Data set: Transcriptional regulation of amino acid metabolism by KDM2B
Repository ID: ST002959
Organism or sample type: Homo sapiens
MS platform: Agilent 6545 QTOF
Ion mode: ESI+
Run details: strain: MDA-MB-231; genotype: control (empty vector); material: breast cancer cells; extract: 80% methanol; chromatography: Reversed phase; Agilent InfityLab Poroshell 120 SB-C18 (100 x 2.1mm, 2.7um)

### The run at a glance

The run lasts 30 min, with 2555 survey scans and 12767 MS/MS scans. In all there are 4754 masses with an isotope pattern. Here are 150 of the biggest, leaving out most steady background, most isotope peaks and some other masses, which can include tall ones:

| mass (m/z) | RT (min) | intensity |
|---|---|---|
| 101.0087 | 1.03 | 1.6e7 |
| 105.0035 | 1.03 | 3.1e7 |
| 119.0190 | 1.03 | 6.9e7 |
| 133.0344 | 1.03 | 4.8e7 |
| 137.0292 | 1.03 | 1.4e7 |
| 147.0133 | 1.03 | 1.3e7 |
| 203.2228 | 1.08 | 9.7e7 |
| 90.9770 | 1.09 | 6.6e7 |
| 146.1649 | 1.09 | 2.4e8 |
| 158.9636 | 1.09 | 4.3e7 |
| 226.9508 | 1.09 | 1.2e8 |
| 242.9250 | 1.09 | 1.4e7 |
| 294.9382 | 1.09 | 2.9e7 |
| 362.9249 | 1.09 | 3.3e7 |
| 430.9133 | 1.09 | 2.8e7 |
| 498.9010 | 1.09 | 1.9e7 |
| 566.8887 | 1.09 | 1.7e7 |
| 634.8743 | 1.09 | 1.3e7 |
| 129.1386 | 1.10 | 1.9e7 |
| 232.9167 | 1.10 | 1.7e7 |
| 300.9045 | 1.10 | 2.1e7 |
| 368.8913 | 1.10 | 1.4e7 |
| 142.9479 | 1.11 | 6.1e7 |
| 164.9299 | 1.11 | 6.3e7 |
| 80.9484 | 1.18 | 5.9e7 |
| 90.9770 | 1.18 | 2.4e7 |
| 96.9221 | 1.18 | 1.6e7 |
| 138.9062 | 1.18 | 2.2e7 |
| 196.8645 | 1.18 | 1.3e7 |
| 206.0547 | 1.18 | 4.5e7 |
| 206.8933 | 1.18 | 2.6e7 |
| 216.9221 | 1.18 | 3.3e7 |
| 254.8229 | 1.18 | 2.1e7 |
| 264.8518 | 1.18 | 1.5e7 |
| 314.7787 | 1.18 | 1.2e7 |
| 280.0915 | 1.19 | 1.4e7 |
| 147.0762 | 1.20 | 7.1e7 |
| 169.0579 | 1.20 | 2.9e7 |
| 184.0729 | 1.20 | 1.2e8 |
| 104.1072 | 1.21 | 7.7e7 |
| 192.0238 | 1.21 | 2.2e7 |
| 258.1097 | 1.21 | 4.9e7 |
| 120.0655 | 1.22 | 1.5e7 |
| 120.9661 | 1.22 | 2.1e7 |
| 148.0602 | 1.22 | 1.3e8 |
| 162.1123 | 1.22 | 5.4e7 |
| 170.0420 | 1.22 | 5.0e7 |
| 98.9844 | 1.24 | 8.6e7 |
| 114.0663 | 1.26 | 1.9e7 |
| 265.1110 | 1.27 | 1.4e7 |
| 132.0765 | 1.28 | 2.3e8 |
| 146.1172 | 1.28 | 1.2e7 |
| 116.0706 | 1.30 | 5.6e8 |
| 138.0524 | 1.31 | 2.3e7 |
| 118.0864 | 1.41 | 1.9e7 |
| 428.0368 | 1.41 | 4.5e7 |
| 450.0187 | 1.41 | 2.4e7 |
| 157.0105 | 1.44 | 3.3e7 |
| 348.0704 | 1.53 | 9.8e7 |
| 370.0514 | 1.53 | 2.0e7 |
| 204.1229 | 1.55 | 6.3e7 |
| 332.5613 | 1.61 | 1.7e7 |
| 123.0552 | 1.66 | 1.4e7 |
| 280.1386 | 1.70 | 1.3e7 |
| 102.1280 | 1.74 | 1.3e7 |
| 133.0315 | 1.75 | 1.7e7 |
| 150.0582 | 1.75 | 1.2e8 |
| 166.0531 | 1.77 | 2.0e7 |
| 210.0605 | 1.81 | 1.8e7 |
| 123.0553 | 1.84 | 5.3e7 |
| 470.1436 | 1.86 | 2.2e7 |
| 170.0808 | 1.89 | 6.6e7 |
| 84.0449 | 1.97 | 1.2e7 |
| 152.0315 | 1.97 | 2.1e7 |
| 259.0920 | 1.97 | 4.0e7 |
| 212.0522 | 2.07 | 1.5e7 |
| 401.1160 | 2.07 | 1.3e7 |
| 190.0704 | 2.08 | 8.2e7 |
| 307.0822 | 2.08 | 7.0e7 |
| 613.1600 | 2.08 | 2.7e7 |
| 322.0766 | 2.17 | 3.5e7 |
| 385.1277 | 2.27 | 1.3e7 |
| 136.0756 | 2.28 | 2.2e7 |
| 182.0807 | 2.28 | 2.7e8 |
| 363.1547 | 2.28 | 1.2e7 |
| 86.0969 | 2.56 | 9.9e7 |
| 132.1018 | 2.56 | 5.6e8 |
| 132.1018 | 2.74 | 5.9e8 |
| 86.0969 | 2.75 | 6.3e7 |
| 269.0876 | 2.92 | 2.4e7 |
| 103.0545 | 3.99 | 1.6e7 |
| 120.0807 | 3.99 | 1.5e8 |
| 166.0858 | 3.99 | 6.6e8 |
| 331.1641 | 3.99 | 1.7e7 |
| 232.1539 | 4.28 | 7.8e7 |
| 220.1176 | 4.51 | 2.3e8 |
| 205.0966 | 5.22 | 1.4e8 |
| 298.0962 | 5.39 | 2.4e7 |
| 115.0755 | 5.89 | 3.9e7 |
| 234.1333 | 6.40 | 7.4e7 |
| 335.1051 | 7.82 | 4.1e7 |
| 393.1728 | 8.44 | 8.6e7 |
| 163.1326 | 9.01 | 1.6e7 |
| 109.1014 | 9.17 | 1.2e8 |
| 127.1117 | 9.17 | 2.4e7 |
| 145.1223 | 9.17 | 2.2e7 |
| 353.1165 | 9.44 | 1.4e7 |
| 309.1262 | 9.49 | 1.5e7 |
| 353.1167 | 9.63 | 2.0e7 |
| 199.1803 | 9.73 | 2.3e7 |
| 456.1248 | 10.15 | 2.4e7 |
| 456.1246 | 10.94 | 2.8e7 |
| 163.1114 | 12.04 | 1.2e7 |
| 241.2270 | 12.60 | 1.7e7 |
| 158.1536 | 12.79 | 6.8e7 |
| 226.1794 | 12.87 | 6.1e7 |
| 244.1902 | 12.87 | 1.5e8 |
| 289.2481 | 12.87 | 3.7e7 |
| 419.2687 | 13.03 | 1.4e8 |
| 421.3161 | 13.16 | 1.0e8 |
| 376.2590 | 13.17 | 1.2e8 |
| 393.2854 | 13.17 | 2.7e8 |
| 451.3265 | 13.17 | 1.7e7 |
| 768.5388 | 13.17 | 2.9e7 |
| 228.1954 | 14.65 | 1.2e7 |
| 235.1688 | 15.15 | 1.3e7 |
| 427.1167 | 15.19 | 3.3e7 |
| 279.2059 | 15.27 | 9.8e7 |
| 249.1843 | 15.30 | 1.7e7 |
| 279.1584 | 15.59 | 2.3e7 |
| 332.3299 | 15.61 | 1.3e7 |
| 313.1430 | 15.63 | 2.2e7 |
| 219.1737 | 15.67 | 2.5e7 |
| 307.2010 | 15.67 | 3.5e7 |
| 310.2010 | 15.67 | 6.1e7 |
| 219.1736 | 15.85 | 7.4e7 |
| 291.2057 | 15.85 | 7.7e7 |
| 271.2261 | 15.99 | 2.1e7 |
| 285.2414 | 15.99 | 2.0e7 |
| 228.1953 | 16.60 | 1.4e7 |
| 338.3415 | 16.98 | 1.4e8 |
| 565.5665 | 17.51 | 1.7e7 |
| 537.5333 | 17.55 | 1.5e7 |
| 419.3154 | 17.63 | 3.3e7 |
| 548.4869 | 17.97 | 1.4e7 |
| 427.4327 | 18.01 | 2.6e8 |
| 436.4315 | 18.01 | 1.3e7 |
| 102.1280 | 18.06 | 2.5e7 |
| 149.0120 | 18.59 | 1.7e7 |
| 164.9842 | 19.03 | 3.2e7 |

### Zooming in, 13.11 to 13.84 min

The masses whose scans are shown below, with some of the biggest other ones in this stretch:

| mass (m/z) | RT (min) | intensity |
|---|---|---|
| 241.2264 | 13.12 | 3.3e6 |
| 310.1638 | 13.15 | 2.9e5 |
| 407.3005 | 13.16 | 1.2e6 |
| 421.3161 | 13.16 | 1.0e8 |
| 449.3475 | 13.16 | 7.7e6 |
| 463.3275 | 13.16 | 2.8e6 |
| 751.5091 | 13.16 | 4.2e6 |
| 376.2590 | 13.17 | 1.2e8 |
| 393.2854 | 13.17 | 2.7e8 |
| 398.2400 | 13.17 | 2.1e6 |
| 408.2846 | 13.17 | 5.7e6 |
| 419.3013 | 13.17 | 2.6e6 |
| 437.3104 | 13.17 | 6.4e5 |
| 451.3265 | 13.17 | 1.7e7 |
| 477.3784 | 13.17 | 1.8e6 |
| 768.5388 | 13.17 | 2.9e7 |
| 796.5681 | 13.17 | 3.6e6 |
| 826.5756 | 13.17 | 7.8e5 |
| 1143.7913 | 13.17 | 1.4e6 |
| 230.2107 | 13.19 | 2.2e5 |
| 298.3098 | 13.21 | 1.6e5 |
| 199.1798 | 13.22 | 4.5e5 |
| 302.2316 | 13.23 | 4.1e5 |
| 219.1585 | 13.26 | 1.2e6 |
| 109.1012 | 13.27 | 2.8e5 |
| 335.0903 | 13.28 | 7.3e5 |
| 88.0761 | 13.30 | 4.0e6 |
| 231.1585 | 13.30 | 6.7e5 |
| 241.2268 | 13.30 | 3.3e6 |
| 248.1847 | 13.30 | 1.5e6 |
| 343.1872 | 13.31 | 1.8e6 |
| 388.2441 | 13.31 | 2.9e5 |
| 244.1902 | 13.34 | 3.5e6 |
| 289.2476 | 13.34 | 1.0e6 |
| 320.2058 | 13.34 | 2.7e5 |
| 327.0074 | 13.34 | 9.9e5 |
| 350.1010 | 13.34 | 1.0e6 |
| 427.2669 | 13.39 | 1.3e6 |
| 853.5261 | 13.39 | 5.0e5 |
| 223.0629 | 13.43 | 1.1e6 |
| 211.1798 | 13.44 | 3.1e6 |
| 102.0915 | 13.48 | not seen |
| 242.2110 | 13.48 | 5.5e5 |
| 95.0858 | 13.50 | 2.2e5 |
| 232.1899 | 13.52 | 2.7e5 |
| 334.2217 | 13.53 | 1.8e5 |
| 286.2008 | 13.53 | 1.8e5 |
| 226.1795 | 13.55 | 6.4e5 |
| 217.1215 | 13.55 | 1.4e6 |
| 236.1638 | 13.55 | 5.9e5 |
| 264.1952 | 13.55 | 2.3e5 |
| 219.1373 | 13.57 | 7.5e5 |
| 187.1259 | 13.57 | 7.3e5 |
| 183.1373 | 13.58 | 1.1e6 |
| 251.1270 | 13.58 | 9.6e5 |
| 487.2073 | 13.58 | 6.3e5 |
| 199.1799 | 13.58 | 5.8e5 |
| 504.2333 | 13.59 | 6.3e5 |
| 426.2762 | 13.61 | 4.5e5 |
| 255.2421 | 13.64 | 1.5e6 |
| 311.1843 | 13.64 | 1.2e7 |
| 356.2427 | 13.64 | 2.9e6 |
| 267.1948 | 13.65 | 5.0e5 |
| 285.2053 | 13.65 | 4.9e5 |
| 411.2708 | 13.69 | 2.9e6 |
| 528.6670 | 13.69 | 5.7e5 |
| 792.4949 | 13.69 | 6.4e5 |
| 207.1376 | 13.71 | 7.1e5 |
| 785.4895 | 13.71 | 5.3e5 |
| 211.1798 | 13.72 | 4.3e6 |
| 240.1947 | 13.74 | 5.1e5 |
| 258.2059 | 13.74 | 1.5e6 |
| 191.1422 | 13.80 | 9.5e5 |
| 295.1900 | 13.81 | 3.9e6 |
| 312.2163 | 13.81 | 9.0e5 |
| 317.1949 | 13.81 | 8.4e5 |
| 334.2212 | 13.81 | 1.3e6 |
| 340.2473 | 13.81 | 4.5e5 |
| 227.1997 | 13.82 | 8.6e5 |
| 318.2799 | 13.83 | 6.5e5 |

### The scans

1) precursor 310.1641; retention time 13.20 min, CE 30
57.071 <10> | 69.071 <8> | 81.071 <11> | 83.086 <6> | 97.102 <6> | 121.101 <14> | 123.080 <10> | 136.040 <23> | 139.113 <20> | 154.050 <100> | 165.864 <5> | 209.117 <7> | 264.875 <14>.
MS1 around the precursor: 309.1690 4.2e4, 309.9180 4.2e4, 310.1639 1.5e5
Composition C16H24NO5+; not identified further. Confidence 0.95. Class: Benzene and substituted derivatives.
Fragment ions:
209.117 C12H17O3+
154.050 C7H8NO3+
139.113 C9H15O+
136.040 C7H6NO2+
123.080 C8H11O+
121.101 C9H13+
97.102 C7H13+
83.086 C6H11+
81.071 C6H9+
69.071 C5H9+
57.071 C4H9+

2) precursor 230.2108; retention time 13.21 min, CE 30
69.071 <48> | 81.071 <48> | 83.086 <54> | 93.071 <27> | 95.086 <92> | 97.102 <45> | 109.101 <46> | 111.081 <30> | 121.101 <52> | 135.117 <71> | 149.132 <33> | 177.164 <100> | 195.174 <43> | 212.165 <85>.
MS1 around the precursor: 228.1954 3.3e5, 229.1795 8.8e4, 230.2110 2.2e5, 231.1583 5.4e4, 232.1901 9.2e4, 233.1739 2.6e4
Composition C13H28NO2+; not identified further. Confidence 1.00.
Fragment ions:
177.164 C13H21+
149.132 C11H17+
135.117 C10H15+
121.101 C9H13+
111.081 C7H11O+
109.101 C8H13+
97.102 C7H13+
95.086 C7H11+
93.071 C7H9+
83.086 C6H11+
81.071 C6H9+
69.071 C5H9+

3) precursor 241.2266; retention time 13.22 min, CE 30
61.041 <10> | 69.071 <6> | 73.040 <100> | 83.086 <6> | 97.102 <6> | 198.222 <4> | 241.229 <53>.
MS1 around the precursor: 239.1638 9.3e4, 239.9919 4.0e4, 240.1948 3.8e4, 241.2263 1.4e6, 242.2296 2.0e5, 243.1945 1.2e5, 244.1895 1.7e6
C14H29N2O+; most likely C14H28N2O as [M+H]+. No structure assigned. Confidence 0.88.
Possible structures for C14H28N2O [M+H]+ (probability):
4-undecylimidazolidin-2-one, CCCCCCCCCCCC1CNC(=O)N1: 0.08
5,5-dipentyl-1,3-diazinan-2-one, CCCCCC1(CCCCC)CNC(=O)NC1: 0.07
4,5,6-tri(propan-2-yl)-1,3-diazepan-2-one, CC(C)C1CNC(=O)NC(C(C)C)C1C(C)C: 0.04
CCCCCC1(CCCCC)CCNC(=O)N1 (in silico): 0.03
not listed: 0.78
Fragment ions:
241.229 precursor
198.222 C13H28N+
97.102 C7H13+
83.086 C6H11+
73.040 C2H5N2O+
69.071 C5H9+

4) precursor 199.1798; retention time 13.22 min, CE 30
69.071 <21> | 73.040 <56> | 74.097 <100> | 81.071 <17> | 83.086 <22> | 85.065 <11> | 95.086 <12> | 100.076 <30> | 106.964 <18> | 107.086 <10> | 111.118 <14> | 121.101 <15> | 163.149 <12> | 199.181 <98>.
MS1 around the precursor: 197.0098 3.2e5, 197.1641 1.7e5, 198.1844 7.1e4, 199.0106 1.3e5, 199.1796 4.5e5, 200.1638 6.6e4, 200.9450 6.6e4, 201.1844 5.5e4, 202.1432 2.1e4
C11H23N2O+; most likely C11H22N2O as [M+H]+. No structure assigned. Confidence 0.91.
Possible structures for C11H22N2O [M+H]+ (probability):
3-cyclohexyl-1,1-diethylurea, CCN(CC)C(=O)NC1CCCCC1: 0.10
not listed: 0.90
Fragment ions:
199.181 precursor
121.101 C9H13+
111.118 C8H15+
107.086 C8H11+
100.076 C5H10NO+
95.086 C7H11+
85.065 C5H9O+
83.086 C6H11+
81.071 C6H9+
74.097 C4H12N+
73.040 C2H5N2O+
69.071 C5H9+

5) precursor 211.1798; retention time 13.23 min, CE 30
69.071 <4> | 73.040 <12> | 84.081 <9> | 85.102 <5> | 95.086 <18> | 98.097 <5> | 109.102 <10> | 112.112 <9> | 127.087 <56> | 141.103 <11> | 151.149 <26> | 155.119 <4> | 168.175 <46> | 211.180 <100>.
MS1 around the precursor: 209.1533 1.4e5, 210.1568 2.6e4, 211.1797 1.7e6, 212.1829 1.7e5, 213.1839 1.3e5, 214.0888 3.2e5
Composition C12H23N2O+; not identified further. Confidence 0.97.
Fragment ions:
211.180 precursor
168.175 C11H22N+
155.119 C8H15N2O+
151.149 C11H19+
141.103 C7H13N2O+
127.087 C6H11N2O+
112.112 C7H14N+
109.102 C8H13+
98.097 C6H12N+
95.086 C7H11+
85.102 C6H13+
84.081 C5H10N+
73.040 C2H5N2O+
69.071 C5H9+

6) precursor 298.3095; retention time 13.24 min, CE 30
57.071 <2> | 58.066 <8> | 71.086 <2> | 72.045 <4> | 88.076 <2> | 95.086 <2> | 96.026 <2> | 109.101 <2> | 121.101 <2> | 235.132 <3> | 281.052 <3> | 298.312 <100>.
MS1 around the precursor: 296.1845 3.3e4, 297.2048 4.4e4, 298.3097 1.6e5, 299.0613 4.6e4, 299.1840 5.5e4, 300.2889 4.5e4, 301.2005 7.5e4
Best ion formula, uncertain: C19H40NO+. Confidence 0.90.
Possible structures for C19H39NO [M+H]+ (probability):
Hexadecanoic acid propylamide, CCCCCCCCCCCCCCCC(=O)NCCC: 0.12
Tridemorph, CCCCCCCCCCCCCN1CC(C)OC(C)C1: 0.04
not listed: 0.84
Fragment ions:
298.312 precursor
121.101 C9H13+
109.101 C8H13+
95.086 C7H11+
88.076 C4H10NO+
72.045 C3H6NO+
71.086 C5H11+
58.066 C3H8N+
57.071 C4H9+

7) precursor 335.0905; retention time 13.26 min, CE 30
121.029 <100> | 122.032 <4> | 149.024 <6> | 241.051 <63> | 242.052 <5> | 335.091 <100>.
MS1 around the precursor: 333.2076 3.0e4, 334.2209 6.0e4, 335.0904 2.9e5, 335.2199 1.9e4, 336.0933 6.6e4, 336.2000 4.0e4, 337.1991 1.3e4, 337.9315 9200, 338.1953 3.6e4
Best ion formula, uncertain: C20H15O5+. Confidence 0.84.
Fragment ions:
335.091 precursor
241.051 C14H9O4+
149.024 C8H5O3+
121.029 C7H5O2+

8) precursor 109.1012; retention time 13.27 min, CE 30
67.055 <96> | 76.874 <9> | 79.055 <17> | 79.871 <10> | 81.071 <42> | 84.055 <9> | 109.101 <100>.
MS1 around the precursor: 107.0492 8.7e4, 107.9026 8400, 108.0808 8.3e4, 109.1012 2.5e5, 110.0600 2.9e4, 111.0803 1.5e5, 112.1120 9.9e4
Composition C8H13+; not identified further. Confidence 1.00.
Fragment ions:
109.101 precursor
81.071 C6H9+
79.055 C6H7+
67.055 C5H7+

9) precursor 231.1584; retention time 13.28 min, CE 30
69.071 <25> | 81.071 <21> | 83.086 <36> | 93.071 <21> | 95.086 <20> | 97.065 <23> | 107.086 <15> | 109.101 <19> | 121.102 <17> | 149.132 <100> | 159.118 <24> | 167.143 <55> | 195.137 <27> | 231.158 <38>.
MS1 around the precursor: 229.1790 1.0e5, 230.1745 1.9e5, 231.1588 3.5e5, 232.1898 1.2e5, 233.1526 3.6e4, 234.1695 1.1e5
[M+H]+, C12H22O4, O=C(O)CCCCCCCCCCC(=O)O, Dodecanedioic acid [level 2] Chain isomers are possible. Class: Lipids and lipid-like molecules / Fatty Acyls.
Fragment ions:
231.158 precursor
167.143 C11H19O+
159.118 C12H15+
121.102 C9H13+
109.101 C8H13+
107.086 C8H11+
97.065 C6H9O+
95.086 C7H11+
93.071 C7H9+
83.086 C6H11+
81.071 C6H9+
69.071 C5H9+

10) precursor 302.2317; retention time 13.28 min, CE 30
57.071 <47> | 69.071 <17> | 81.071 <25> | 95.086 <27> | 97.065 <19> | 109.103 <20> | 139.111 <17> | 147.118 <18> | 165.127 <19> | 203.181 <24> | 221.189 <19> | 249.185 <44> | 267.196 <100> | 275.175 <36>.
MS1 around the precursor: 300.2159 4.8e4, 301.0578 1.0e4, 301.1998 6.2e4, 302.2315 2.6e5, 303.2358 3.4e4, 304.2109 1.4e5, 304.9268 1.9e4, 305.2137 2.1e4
C16H32NO4+; most likely C16H28O4 as [M+NH4]+. No structure assigned. Confidence 0.96.
Fragment ions:
267.196 C16H27O3+
249.185 C16H25O2+
203.181 C15H23+
165.127 C11H17O+
147.118 C11H15+
139.111 C9H15O+
109.103 C8H13+
97.065 C6H9O+
95.086 C7H11+
81.071 C6H9+
69.071 C5H9+
57.071 C4H9+

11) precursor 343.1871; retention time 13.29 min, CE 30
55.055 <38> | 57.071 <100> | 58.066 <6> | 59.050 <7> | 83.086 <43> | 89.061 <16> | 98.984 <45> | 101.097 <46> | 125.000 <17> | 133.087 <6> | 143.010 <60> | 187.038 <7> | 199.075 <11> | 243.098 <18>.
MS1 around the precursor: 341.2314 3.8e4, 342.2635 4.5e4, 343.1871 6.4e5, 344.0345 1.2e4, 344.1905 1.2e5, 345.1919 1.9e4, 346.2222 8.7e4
C14H32O7P+; most likely C14H31O7P as [M+H]+. No structure assigned. Confidence 0.96. Class: Organic phosphoric acids and derivatives.
Fragment ions:
187.038 C4H12O6P+
143.010 C2H8O5P+
133.087 C6H13O3+
125.000 C2H6O4P+
101.097 C6H13O+
98.984 H4O4P+
89.061 C4H9O2+
83.086 C6H11+
59.050 C3H7O+
57.071 C4H9+
55.055 C4H7+

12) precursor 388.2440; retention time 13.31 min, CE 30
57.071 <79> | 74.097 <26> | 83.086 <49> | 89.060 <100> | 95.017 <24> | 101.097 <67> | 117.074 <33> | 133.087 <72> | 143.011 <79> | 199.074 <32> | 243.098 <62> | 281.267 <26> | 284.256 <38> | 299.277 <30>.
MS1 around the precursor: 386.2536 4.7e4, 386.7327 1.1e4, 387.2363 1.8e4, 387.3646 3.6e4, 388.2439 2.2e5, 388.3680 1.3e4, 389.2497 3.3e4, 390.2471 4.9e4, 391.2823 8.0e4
By mass alone: 133.087 C6H13O3+, 101.097 C6H13O+, 89.060 C4H9O2+, 83.086 C6H11+, 74.097 C4H12N+. No confident formula. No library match.

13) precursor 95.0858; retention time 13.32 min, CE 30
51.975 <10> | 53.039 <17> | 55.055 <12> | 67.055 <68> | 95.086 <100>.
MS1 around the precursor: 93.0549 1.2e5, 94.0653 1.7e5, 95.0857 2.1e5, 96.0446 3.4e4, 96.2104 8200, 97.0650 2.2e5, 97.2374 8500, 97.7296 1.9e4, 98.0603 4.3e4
Composition C7H11+; not identified further. Confidence 1.00.
Fragment ions:
95.086 precursor
67.055 C5H7+
55.055 C4H7+
53.039 C4H5+

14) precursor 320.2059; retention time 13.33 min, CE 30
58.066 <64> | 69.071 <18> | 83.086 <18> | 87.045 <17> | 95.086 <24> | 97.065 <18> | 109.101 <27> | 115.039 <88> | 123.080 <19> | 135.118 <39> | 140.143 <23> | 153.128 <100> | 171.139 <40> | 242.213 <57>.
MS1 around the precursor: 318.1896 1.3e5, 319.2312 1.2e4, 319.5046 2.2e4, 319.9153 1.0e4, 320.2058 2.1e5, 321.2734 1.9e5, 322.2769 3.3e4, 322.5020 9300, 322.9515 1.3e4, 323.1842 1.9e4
Composition C15H30NO6+; not identified further. Confidence 0.95.
Fragment ions:
171.139 C10H19O2+
153.128 C10H17O+
135.118 C10H15+
123.080 C8H11O+
115.039 C5H7O3+
109.101 C8H13+
97.065 C6H9O+
95.086 C7H11+
87.045 C4H7O2+
83.086 C6H11+
69.071 C5H9+

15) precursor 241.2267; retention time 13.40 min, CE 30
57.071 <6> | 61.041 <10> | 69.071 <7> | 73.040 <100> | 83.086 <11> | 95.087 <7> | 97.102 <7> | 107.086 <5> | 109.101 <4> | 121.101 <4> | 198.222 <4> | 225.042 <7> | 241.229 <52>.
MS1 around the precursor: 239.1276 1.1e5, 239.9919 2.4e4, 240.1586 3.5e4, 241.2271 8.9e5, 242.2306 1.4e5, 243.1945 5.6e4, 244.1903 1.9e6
C14H29N2O+; most likely C14H28N2O as [M+H]+. No structure assigned. Confidence 0.86.
Possible structures for C14H28N2O [M+H]+ (probability):
4-undecylimidazolidin-2-one, CCCCCCCCCCCC1CNC(=O)N1: 0.08
5,5-dipentyl-1,3-diazinan-2-one, CCCCCC1(CCCCC)CNC(=O)NC1: 0.07
4,5,6-tri(propan-2-yl)-1,3-diazepan-2-one, CC(C)C1CNC(=O)NC(C(C)C)C1C(C)C: 0.04
CCCCCC1(CCCCC)CCNC(=O)N1 (in silico): 0.03
not listed: 0.78
Fragment ions:
241.229 precursor
198.222 C13H28N+
121.101 C9H13+
109.101 C8H13+
107.086 C8H11+
97.102 C7H13+
95.087 C7H11+
83.086 C6H11+
73.040 C2H5N2O+
69.071 C5H9+
57.071 C4H9+

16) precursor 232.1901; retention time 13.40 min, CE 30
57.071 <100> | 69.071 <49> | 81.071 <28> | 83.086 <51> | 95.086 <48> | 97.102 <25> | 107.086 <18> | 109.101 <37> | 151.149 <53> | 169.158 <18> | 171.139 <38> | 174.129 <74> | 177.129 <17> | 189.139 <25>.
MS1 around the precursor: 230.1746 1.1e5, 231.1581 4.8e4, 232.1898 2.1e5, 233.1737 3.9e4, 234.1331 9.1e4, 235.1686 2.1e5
Composition C12H26NO3+; not identified further. Confidence 0.97.
Fragment ions:
171.139 C10H19O2+
151.149 C11H19+
109.101 C8H13+
107.086 C8H11+
97.102 C7H13+
95.086 C7H11+
83.086 C6H11+
81.071 C6H9+
69.071 C5H9+
57.071 C4H9+

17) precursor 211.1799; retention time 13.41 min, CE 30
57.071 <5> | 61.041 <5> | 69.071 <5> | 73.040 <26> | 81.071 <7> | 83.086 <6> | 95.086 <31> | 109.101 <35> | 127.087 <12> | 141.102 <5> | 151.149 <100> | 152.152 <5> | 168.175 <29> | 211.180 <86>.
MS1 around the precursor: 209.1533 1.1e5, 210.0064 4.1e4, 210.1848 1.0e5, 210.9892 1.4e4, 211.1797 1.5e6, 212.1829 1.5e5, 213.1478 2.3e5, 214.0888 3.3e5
Composition C12H23N2O+; not identified further. Confidence 0.97.
Fragment ions:
211.180 precursor
168.175 C11H22N+
151.149 C11H19+
141.102 C7H13N2O+
127.087 C6H11N2O+
109.101 C8H13+
95.086 C7H11+
83.086 C6H11+
81.071 C6H9+
73.040 C2H5N2O+
69.071 C5H9+
57.071 C4H9+

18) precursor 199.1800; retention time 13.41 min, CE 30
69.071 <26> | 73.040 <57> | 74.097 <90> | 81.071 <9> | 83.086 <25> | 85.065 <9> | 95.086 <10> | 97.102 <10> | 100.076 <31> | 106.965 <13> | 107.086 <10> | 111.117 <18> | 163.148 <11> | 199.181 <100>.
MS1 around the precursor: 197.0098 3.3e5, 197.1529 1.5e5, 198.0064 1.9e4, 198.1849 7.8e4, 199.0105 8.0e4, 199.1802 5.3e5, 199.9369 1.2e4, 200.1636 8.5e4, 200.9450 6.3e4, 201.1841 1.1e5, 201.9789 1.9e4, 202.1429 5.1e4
C11H23N2O+; most likely C11H22N2O as [M+H]+. No structure assigned. Confidence 0.90.
Possible structures for C11H22N2O [M+H]+ (probability):
3-cyclohexyl-1,1-diethylurea, CCN(CC)C(=O)NC1CCCCC1: 0.10
not listed: 0.90
Fragment ions:
199.181 precursor
111.117 C8H15+
107.086 C8H11+
100.076 C5H10NO+
97.102 C7H13+
95.086 C7H11+
85.065 C5H9O+
83.086 C6H11+
81.071 C6H9+
74.097 C4H12N+
73.040 C2H5N2O+
69.071 C5H9+

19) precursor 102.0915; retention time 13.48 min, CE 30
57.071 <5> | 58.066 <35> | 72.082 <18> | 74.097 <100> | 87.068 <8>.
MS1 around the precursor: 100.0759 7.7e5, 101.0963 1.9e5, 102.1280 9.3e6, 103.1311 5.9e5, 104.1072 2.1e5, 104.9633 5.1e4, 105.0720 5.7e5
Composition C5H12NO+; not identified further. Confidence 0.94.
Fragment ions:
74.097 C4H12N+
72.082 C4H10N+
58.066 C3H8N+
57.071 C4H9+

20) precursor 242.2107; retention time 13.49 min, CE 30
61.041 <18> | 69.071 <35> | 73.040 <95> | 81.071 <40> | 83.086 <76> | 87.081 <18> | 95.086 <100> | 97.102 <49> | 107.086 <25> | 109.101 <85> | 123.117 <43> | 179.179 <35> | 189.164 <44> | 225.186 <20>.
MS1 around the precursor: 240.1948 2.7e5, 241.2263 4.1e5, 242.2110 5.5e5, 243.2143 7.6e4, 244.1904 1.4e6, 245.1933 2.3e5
Composition C14H28NO2+; not identified further. Confidence 1.00.
Possible structures for C14H27NO2 [M+H]+ (probability):
methyl (Z)-13-aminotridec-8-enoate, COC(=O)CCCCCCC=CCCCCN: 0.22
not listed: 0.78
Fragment ions:
225.186 C14H25O2+
189.164 C14H21+
123.117 C9H15+
109.101 C8H13+
107.086 C8H11+
97.102 C7H13+
95.086 C7H11+
87.081 C5H11O+
83.086 C6H11+
81.071 C6H9+
69.071 C5H9+

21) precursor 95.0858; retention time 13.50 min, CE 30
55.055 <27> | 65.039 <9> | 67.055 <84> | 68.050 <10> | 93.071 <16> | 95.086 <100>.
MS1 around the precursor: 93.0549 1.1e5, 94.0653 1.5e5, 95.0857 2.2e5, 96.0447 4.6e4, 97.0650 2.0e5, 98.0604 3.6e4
Composition C7H11+; not identified further. Confidence 0.99.
Fragment ions:
95.086 precursor
67.055 C5H7+
65.039 C5H5+
55.055 C4H7+

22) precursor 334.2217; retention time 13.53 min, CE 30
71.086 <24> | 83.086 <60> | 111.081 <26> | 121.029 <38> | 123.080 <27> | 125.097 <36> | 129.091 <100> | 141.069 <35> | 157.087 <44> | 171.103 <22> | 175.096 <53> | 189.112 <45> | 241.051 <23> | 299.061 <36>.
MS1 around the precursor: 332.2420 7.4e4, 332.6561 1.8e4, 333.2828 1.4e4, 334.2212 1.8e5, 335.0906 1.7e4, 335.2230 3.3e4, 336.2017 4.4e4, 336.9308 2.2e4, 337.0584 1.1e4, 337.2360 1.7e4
Composition C16H32NO6+; not identified further. Confidence 0.96.
Fragment ions:
189.112 C9H17O4+
175.096 C8H15O4+
171.103 C9H15O3+
157.087 C8H13O3+
129.091 C7H13O2+
125.097 C8H13O+
123.080 C8H11O+
121.029 C7H5O2+
111.081 C7H11O+
83.086 C6H11+
71.086 C5H11+

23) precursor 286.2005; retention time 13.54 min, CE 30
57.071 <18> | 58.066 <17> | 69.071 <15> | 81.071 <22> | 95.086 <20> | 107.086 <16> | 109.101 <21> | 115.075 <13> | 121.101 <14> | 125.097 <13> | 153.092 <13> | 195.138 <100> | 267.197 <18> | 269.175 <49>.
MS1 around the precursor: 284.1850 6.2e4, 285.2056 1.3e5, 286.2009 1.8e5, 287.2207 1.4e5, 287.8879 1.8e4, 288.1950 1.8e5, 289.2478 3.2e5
C15H28NO4+; most likely C15H24O4 as [M+NH4]+. No structure assigned. Confidence 0.93.
Fragment ions:
269.175 C15H25O4+
195.138 C12H19O2+
153.092 C9H13O2+
125.097 C8H13O+
121.101 C9H13+
115.075 C6H11O2+
109.101 C8H13+
107.086 C8H11+
95.086 C7H11+
81.071 C6H9+
69.071 C5H9+
57.071 C4H9+

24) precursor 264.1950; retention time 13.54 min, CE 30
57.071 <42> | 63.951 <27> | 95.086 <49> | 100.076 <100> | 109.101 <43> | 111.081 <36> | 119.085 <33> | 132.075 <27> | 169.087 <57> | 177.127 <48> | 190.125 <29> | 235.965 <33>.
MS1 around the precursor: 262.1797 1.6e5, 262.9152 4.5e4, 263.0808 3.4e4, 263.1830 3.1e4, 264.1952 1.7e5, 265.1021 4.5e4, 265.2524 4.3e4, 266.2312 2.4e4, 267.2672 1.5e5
Composition C16H26NO2+; not identified further. Confidence 0.93.
Possible structures for C16H25NO2 [M+H]+ (probability):
Cyclexanone, O=C1CCCC1(CCN1CCOCC1)C1=CCCC1: 0.36
not listed: 0.64
Fragment ions:
119.085 C9H11+
111.081 C7H11O+
109.101 C8H13+
100.076 C5H10NO+
95.086 C7H11+
57.071 C4H9+

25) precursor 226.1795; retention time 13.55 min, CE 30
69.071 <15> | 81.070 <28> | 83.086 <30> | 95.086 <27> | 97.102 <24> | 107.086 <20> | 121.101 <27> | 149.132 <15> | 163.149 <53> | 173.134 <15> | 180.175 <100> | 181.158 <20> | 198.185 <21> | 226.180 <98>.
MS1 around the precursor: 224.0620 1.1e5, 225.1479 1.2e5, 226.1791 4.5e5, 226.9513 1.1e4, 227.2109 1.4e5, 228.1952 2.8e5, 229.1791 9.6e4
Composition C13H24NO2+; not identified further. Confidence 1.00.
Fragment ions:
226.180 precursor
198.185 C12H24NO+
181.158 C12H21O+
180.175 C12H22N+
173.134 C13H17+
163.149 C12H19+
149.132 C11H17+
121.101 C9H13+
107.086 C8H11+
97.102 C7H13+
95.086 C7H11+
83.086 C6H11+
81.070 C6H9+
69.071 C5H9+

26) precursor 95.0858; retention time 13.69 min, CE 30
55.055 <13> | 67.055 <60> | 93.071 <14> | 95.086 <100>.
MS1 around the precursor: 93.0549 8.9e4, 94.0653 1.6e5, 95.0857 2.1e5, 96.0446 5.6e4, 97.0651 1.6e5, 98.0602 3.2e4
Composition C7H11+; not identified further. Confidence 0.99.
Fragment ions:
95.086 precursor
67.055 C5H7+
55.055 C4H7+

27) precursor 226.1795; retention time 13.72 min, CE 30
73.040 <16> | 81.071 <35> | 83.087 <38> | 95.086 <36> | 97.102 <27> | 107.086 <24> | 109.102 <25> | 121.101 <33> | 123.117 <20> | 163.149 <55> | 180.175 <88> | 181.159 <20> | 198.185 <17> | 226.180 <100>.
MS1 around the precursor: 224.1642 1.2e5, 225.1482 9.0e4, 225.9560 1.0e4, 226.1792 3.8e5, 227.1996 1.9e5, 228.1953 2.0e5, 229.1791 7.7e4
Composition C13H24NO2+; not identified further. Confidence 1.00.
Possible structures (probability):
13-amino-13-oxotridecanoic acid, NC(=O)CCCCCCCCCCCC(=O)O as [M+H-H2O]+ (in silico): 0.09
azacyclotetradecane-2,14-dione, O=C1CCCCCCCCCCCC(=O)N1 as [M+H]+: 0.03
12-(methylamino)-12-oxododecanoic acid, CNC(=O)CCCCCCCCCCC(=O)O as [M+H-H2O]+: 0.03
not listed: 0.85
Fragment ions:
226.180 precursor
181.159 C12H21O+
180.175 C12H22N+
163.149 C12H19+
123.117 C9H15+
121.101 C9H13+
109.102 C8H13+
107.086 C8H11+
97.102 C7H13+
95.086 C7H11+
83.087 C6H11+
81.071 C6H9+

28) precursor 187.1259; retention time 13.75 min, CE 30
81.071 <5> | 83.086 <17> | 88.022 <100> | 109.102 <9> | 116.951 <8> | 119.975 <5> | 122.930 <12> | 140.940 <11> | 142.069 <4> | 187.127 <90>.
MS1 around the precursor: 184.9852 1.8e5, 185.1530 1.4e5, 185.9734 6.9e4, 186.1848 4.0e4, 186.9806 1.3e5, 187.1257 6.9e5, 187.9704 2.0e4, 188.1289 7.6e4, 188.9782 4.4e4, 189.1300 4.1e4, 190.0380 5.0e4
[M+H]+ of C9H18N2S; best candidate, uncertain: 3-cyclohexyl-1,1-dimethylthiourea, CN(C)C(=S)NC1CCCCC1. Confidence 0.61.
Possible structures for C9H18N2S [M+H]+ (probability):
3-cyclohexyl-1,1-dimethylthiourea, CN(C)C(=S)NC1CCCCC1: 0.61
not listed: 0.39
Fragment ions:
187.127 precursor
142.069 C7H12NS+
109.102 C8H13+
88.022 C3H6NS+
83.086 C6H11+
81.071 C6H9+

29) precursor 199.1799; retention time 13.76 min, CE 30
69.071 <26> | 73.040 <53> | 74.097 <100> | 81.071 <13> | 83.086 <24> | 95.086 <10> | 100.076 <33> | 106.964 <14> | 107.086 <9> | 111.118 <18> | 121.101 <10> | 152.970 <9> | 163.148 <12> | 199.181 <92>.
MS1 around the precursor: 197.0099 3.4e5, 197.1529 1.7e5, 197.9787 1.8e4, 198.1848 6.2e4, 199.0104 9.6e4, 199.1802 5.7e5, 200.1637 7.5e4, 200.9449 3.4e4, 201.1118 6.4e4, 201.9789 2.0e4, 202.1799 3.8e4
C11H23N2O+; most likely C11H22N2O as [M+H]+. No structure assigned. Confidence 0.90.
Possible structures for C11H22N2O [M+H]+ (probability):
3-cyclohexyl-1,1-diethylurea, CCN(CC)C(=O)NC1CCCCC1: 0.10
not listed: 0.90
Fragment ions:
199.181 precursor
121.101 C9H13+
111.118 C8H15+
107.086 C8H11+
100.076 C5H10NO+
95.086 C7H11+
83.086 C6H11+
81.071 C6H9+
74.097 C4H12N+
73.040 C2H5N2O+
69.071 C5H9+

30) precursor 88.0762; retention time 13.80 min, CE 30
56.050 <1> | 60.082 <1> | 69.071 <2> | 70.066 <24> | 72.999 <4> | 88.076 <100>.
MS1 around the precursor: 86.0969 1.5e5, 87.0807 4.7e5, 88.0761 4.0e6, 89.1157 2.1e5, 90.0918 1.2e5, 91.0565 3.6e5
Composition C4H10NO+; not identified further. Confidence 0.92.
Possible structures (probability):
Diethanolamine, OCCNCCO as [M+H-H2O]+: 0.28
1,2-dimethylaziridin-2-ol, CN1CC1(C)O as [M+H]+: 0.05
2-(1-Aziridinyl)ethanol, OCCN1CC1 as [M+H]+: 0.04
not listed: 0.63
Fragment ions:
88.076 precursor
70.066 C4H8N+
60.082 C3H10N+
56.050 C3H6N+

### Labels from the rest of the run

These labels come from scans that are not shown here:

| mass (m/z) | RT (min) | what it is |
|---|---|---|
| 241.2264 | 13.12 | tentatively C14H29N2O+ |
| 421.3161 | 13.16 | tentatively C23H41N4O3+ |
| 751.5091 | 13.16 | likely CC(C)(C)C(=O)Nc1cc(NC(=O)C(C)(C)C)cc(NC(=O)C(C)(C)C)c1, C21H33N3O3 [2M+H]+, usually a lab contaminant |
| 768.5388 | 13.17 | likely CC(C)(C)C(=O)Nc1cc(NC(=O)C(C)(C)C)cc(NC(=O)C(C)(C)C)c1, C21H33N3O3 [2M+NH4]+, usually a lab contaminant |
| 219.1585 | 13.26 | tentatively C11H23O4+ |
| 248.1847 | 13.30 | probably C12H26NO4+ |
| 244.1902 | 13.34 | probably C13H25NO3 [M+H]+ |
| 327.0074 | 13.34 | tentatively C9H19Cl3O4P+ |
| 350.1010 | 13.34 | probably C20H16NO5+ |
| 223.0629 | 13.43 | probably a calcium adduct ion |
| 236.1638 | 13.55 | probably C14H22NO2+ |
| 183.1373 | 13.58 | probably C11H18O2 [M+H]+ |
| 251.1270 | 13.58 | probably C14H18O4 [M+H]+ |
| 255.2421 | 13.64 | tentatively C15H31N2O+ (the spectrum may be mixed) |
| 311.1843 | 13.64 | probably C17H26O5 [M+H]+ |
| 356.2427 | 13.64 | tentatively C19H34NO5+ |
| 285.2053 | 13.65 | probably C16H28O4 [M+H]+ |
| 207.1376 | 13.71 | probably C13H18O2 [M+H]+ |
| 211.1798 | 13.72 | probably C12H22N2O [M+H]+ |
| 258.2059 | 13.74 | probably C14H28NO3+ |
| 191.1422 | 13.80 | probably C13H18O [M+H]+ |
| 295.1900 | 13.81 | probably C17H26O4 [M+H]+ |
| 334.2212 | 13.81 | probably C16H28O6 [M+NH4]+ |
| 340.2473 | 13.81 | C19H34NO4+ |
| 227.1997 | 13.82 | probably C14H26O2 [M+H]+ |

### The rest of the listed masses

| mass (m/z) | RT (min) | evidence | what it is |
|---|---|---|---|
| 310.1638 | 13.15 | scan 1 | C16H24NO5+ |
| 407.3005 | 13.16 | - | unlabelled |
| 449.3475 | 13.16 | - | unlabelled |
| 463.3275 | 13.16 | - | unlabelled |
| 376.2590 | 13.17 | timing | probably [M+H]+ of the molecule that gives 768.5388 (C21H33N3O3), usually a lab contaminant |
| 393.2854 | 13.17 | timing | probably [M+NH4]+ of the molecule that gives 768.5388 (C21H33N3O3), usually a lab contaminant |
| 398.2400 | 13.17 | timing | probably [M+Na]+ of the molecule that gives 751.5091 (C21H33N3O3), usually a lab contaminant |
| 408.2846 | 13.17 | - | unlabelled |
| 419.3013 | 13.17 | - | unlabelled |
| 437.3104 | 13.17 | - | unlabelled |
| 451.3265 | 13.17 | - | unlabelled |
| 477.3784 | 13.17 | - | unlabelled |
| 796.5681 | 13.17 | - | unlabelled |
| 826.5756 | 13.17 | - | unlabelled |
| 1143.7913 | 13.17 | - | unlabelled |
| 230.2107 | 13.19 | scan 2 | C13H28NO2+ |
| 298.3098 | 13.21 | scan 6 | tentatively C19H40NO+ |
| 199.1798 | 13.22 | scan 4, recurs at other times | probably C11H22N2O [M+H]+ (perhaps background, or a peak's tail) |
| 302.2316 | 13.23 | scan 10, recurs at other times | probably C16H28O4 [M+NH4]+ (perhaps background, or a peak's tail) |
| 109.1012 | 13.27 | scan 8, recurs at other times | C8H13+ (perhaps background, or a peak's tail) |
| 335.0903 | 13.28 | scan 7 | tentatively C20H15O5+ |
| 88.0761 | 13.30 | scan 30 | C4H10NO+ |
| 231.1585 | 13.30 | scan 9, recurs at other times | putatively Dodecanedioic acid or an isomer, C12H22O4 [M+H]+ (perhaps background, or a peak's tail) |
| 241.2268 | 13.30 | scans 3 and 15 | probably C14H28N2O [M+H]+ |
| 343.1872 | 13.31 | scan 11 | probably C14H31O7P [M+H]+ |
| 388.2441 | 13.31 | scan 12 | unlabelled |
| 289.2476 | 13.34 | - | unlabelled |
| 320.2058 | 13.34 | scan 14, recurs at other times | C15H30NO6+ (perhaps background, or a peak's tail) |
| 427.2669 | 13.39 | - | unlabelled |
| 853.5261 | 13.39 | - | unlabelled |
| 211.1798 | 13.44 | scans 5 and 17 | C12H23N2O+ |
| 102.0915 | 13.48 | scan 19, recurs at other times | C5H12NO+ (not in the survey scan, so doubtful) (perhaps background, or a peak's tail) |
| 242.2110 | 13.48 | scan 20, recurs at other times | C14H28NO2+ (perhaps background, or a peak's tail) |
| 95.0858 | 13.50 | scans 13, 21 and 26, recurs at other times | C7H11+ (perhaps background, or a peak's tail) |
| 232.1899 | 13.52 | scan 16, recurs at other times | C12H26NO3+ (perhaps background, or a peak's tail) |
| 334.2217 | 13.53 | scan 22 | C16H32NO6+ |
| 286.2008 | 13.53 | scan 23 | probably C15H24O4 [M+NH4]+ |
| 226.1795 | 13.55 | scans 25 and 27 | C13H24NO2+ |
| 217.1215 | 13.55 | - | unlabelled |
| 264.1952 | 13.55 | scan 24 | C16H26NO2+ |
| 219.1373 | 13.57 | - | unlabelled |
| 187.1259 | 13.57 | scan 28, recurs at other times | tentatively 3-cyclohexyl-1,1-dimethylthiourea, C9H18N2S [M+H]+ (perhaps background, or a peak's tail) |
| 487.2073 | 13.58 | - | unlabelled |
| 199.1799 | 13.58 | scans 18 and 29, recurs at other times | probably C11H22N2O [M+H]+ (perhaps background, or a peak's tail) |
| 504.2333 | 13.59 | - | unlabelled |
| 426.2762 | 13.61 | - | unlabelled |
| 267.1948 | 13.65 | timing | probably [M+H-H2O]+ of the molecule that gives 285.2053 (C16H28O4) |
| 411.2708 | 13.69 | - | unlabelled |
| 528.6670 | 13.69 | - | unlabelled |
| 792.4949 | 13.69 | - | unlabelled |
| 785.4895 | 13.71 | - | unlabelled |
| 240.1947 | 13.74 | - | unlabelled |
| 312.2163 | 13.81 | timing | probably [M+NH4]+ of the molecule that gives 295.1900 (C17H26O4) |
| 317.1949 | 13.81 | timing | probably [M+H]+ of the molecule that gives 334.2212 (C16H28O6) |
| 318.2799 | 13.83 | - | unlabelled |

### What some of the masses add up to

- At 13.16 min, 2 masses probably come from one molecule, likely CC(C)(C)C(=O)Nc1cc(NC(=O)C(C)(C)C)cc(NC(=O)C(C)(C)C)c1 (C21H33N3O3), usually a lab contaminant: 751.5091 [2M+H]+ and 398.2400 [M+Na]+.
- At 13.17 min, 3 masses probably come from one molecule, likely CC(C)(C)C(=O)Nc1cc(NC(=O)C(C)(C)C)cc(NC(=O)C(C)(C)C)c1 (C21H33N3O3), usually a lab contaminant: 768.5388 [2M+NH4]+, 376.2590 [M+H]+ and 393.2854 [M+NH4]+.
- At 13.65 min, 2 masses probably come from one molecule, C16H28O4: 285.2053 [M+H]+ and 267.1948 [M+H-H2O]+.
- At 13.81 min, 2 masses probably come from one molecule, C17H26O4: 295.1900 [M+H]+ and 312.2163 [M+NH4]+.
- At 13.81 min, 2 masses probably come from one molecule, C16H28O6: 334.2212 [M+NH4]+ and 317.1949 [M+H]+.